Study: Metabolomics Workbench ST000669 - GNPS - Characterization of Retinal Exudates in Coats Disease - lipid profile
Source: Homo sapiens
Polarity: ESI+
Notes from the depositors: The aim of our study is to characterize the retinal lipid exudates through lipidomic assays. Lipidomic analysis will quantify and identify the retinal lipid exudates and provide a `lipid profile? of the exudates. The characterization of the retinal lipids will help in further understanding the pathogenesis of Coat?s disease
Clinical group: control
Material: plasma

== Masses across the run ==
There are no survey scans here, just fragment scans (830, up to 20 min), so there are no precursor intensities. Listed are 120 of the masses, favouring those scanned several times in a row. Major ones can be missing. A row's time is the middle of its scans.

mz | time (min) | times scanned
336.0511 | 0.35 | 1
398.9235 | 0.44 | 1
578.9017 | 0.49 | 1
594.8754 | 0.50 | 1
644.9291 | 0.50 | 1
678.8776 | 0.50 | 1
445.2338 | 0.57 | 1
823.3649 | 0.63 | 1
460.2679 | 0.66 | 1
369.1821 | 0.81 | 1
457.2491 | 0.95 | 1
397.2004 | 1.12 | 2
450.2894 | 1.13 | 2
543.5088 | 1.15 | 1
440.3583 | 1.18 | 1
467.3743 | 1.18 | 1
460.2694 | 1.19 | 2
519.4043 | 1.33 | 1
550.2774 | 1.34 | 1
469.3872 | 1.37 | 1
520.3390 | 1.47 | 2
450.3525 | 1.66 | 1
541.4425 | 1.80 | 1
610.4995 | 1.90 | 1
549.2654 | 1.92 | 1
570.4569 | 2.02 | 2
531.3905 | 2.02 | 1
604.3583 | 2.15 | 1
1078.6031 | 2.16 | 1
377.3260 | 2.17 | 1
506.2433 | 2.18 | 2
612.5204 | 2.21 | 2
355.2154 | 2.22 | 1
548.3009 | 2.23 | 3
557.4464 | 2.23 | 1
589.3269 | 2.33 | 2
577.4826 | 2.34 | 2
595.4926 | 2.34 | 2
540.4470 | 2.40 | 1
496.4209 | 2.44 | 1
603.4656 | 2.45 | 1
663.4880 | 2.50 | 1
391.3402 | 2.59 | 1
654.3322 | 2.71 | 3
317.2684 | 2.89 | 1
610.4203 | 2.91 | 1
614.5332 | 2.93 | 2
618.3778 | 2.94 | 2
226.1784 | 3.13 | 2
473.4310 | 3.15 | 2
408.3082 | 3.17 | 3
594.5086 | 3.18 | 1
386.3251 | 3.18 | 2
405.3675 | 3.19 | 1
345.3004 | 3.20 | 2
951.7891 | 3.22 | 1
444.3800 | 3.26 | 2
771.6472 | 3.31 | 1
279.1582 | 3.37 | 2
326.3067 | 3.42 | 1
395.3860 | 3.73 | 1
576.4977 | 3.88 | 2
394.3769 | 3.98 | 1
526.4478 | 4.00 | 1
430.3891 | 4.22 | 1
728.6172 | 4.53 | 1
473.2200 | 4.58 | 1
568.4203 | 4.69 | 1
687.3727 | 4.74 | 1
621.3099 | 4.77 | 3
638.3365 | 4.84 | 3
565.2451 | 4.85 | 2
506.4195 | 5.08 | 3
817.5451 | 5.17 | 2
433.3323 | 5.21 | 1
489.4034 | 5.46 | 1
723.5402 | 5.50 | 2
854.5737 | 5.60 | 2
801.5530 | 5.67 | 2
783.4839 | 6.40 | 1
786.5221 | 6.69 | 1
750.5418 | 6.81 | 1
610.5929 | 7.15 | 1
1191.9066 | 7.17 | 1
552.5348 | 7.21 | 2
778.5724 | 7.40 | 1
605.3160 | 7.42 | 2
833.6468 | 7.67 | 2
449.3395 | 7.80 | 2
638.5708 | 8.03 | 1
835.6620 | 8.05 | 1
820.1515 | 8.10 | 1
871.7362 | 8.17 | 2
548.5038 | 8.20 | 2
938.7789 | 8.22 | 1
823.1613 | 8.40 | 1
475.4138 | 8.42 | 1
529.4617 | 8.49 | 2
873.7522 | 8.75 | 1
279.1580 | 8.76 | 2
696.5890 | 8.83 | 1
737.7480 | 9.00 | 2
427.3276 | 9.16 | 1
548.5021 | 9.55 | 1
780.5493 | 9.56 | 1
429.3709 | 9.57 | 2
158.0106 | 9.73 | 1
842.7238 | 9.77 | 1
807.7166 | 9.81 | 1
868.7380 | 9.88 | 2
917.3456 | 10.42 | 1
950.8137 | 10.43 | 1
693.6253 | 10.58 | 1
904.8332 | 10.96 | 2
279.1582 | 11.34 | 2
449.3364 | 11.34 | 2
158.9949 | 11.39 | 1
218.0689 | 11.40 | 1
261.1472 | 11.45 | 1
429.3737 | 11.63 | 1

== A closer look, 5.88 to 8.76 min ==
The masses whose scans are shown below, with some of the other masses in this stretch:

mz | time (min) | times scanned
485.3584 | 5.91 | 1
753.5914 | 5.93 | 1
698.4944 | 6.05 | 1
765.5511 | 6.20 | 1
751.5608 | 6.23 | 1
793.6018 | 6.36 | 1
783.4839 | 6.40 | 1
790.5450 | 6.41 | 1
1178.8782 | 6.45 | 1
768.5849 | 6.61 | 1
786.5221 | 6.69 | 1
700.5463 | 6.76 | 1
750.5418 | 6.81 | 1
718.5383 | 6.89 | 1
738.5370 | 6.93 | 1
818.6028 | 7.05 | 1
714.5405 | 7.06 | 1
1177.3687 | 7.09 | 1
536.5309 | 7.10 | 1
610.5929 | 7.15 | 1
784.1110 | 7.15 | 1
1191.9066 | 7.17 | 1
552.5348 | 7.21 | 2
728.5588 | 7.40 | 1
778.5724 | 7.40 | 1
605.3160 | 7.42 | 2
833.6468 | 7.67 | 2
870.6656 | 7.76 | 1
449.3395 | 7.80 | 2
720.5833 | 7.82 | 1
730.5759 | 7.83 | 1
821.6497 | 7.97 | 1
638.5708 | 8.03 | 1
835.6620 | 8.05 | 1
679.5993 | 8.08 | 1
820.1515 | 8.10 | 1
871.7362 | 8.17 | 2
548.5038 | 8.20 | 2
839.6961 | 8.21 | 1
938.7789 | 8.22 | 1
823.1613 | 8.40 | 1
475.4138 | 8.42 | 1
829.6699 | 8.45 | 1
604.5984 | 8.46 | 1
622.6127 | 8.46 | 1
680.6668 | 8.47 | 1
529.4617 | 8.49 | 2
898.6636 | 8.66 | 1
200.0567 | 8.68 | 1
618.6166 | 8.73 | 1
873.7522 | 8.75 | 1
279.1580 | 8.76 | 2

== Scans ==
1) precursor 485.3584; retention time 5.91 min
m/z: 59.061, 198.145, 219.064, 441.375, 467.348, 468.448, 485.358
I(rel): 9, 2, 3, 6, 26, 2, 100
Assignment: Precursor loses H2O to 467.348. Candidate ion formulas, none certain: C26H49N2O6+, score 0.84. Top candidate: [M+H]+ of C26H48N2O6. If C26H49N2O6+: assigned product ions: 467.348 C26H47N2O5+, 219.064 C12H11O4+, 59.061 C2H7N2+.

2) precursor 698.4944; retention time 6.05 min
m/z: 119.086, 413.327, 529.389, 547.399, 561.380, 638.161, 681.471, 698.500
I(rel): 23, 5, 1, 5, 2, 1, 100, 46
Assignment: Tentative composition C42H68NO7+.
Annotated peaks:
  698.500 = C42H68NO7+ precursor
  681.471 = C42H65O7+ loss of NH3
  547.399 = C33H55O6+ loss of C9H13NO
  413.327 = C24H45O5+
  119.086 = C9H11+
Candidates for C42H64O7 [M+NH4]+, with the chance of each:
  CCCCCCCCCCCCCCCCCC(=O)OCC(O)C1OC(c2ccc(C)c(C)c2)OC2COC(c3ccc(C)c(C)c3)OC21, p=0.14
  something else, p=0.86

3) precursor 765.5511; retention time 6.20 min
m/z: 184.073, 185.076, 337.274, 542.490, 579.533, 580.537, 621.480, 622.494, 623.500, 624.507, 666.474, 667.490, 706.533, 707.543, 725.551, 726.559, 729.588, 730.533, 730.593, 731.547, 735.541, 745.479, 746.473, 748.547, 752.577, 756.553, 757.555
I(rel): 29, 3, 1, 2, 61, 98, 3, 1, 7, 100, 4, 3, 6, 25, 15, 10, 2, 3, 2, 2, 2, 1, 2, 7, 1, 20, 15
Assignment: Tentative composition C40H79NO10P+. What was isolated is the M+1 isotope of that ion.

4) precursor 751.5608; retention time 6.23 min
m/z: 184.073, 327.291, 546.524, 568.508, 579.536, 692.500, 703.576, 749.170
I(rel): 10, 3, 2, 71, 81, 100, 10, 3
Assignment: Candidate ion formulas, none certain: C39H80N2O9P+, score 0.10.

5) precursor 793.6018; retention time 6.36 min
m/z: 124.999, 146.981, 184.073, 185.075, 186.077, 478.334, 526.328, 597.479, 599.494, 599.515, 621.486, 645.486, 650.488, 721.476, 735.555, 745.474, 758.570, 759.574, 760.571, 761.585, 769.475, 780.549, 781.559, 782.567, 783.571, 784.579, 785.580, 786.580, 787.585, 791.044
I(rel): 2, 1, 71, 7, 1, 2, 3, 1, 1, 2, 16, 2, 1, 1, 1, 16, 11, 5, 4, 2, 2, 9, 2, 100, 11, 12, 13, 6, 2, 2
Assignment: Tentative composition C42H86N2O9P+. This scan alone may not settle the call.

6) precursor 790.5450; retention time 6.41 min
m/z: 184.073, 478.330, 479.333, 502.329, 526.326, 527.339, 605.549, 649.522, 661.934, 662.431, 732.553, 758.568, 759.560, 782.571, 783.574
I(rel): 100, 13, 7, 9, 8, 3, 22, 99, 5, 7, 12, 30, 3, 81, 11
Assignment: Tentative composition C45H77NO8P+. Likely class: Glycerophospholipids.
Annotated peaks:
  649.522 = C43H69O4+ loss of C2H8NO4P
  605.549 = C39H73O4+ loss of C6H4NO4P
  526.326 = C28H49NO6P+
  502.329 = C26H49NO6P+
  184.073 = C5H15NO4P+

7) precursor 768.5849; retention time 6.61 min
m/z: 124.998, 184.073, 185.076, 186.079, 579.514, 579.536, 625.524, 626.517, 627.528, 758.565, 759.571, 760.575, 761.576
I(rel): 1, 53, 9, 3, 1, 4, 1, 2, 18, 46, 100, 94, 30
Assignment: Ion formula C44H83NO7P+; adduct and structure open. Some main peaks are unassigned, so the spectrum may be mixed.

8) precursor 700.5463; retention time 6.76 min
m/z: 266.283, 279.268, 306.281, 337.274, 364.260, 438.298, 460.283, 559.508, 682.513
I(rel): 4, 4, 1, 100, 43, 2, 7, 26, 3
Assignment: Candidate ion formulas, none certain: C43H74NO6+, score 0.17.

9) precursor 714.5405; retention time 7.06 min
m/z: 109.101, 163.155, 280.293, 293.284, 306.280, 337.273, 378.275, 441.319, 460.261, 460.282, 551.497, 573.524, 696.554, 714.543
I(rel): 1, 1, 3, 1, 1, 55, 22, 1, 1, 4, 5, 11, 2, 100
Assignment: Tentative composition C40H77NO7P+.
Annotated peaks:
  714.543 = C40H77NO7P+ precursor
  573.524 = C38H69O3+ loss of C2H8NO4P
  460.282 = C23H43NO6P+
  378.275 = C19H41NO4P+
  337.273 = C21H37O3+

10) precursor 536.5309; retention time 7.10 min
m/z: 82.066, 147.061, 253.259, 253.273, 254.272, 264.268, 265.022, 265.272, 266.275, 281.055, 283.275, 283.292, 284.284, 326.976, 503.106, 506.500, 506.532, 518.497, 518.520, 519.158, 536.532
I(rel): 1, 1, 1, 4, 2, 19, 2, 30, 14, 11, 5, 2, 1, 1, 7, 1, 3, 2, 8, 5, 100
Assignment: Ion formula C35H68NO2+; adduct and structure open. What was isolated is the M+2 isotope of that ion.

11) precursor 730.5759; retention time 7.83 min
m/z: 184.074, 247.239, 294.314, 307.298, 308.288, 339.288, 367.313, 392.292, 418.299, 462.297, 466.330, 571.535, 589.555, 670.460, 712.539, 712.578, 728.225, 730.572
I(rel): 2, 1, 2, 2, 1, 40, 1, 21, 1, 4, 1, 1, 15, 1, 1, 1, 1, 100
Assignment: Tentatively the lipid PE O-36:2 (C41H80NO7P, [M+H]+).
Annotated peaks:
  730.572 = C41H81NO7P+ precursor
  589.555 = C39H73O3+ loss of C2H8NO4P
  462.297 = C23H45NO6P+
  339.288 = C21H39O3+
  307.298 = C21H39O+
  184.074 = C5H15NO4P+

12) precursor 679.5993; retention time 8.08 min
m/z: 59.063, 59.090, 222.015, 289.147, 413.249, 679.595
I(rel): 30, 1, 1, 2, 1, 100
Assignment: Ion formula C41H79N2O5+; adduct and structure open. This ion alone may not settle the call.

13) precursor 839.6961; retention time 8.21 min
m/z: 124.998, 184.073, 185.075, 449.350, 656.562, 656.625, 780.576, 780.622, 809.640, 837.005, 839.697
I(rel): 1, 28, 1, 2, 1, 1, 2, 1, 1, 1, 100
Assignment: Ion C49H96N2O6P+, likely [M+H]+ of C49H95N2O6P; structure open.
Annotated peaks:
  839.697 = C49H96N2O6P+ precursor
  184.073 = C5H15NO4P+

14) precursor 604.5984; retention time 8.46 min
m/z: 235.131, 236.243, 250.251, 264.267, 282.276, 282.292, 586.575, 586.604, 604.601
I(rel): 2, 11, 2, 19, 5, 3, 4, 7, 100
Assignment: Tentative composition C40H78NO2+. This scan alone may not settle the call.

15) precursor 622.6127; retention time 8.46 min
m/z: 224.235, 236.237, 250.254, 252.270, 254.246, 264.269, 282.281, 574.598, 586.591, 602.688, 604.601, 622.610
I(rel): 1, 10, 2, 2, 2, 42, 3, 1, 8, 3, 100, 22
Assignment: Level 3: Cer 18:1;O2/22:0 | C40H79NO3 | [M+H]+. Double-bond positions are not determined.
Annotated peaks:
  622.610 = C40H80NO3+ precursor
  604.601 = C40H78NO2+ loss of H2O
  586.591 = C40H76NO+ loss of 2 H2O
  264.269 = C18H34N+
  236.237 = C16H30N+

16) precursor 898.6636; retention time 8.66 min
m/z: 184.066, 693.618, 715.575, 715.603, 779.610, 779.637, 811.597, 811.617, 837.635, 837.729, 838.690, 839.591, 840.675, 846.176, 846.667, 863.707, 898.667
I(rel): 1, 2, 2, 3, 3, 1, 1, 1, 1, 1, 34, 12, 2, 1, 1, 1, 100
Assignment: Tentative composition C52H94NNaO7P+.

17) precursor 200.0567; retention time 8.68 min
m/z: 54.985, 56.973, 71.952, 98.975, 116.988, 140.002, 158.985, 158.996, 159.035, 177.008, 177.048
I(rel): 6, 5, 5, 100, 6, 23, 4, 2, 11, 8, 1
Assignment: Reads as calcium adduct ion (CaC5H15NO3Na+).

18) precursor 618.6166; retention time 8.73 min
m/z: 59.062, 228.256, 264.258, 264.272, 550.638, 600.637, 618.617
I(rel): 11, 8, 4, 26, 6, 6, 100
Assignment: Tentative composition C41H80NO2+.

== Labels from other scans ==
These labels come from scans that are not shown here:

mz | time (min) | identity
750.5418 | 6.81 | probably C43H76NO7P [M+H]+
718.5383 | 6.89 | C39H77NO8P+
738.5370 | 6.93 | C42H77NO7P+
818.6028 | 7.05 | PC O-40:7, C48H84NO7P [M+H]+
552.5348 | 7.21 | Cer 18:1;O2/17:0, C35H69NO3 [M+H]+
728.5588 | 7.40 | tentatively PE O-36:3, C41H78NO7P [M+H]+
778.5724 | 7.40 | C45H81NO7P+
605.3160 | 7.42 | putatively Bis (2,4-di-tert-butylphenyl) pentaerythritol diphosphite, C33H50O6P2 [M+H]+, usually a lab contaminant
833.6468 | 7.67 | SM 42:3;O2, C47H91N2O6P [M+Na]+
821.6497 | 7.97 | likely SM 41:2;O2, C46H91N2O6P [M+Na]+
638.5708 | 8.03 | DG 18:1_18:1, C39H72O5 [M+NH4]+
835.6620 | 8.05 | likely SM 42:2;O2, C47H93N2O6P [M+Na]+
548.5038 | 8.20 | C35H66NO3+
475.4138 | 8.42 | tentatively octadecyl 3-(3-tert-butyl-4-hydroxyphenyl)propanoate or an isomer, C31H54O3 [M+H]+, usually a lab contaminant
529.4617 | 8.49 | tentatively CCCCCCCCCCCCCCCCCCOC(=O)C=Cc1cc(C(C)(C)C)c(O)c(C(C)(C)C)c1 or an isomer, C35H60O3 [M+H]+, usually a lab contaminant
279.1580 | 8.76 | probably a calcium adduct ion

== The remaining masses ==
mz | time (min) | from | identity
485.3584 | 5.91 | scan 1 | unassigned
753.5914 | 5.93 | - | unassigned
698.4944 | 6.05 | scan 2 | tentatively C42H68NO7+
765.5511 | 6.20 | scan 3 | perhaps an isotope peak of C40H79NO10P+
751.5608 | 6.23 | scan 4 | unassigned
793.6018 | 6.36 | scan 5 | tentatively C42H86N2O9P+
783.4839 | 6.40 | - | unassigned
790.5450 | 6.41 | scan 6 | tentatively C45H77NO8P+
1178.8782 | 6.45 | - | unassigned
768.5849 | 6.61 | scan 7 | probably C44H83NO7P+ (the spectrum may be mixed)
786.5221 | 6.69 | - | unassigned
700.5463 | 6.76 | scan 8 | unassigned
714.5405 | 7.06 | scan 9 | tentatively C40H77NO7P+
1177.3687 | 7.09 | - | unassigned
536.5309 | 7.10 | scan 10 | perhaps an isotope peak of C35H68NO2+
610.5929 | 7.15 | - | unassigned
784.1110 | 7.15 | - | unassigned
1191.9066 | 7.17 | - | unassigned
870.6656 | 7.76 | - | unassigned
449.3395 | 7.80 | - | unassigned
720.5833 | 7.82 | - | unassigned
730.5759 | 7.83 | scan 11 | tentatively PE O-36:2, C41H80NO7P [M+H]+
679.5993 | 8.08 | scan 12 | probably C41H79N2O5+
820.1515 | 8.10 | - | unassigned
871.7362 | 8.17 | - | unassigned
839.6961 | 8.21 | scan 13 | probably C49H95N2O6P [M+H]+
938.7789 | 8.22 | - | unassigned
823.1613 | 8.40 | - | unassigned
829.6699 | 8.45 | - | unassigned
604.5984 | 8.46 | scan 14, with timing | probably [M+H-H2O]+ of the molecule that gives 622.6127 (Cer 18:1;O2/22:0)
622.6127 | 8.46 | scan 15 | Cer 18:1;O2/22:0, C40H79NO3 [M+H]+
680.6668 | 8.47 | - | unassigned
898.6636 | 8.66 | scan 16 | tentatively C52H94NNaO7P+
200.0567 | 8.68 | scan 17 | probably a calcium adduct ion
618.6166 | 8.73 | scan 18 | tentatively C41H80NO2+
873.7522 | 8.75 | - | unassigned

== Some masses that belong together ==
- At 8.46 min, 2 masses probably come from one molecule, Cer 18:1;O2/22:0 (C40H79NO3): 622.6127 [M+H]+ and 604.5984 [M+H-H2O]+.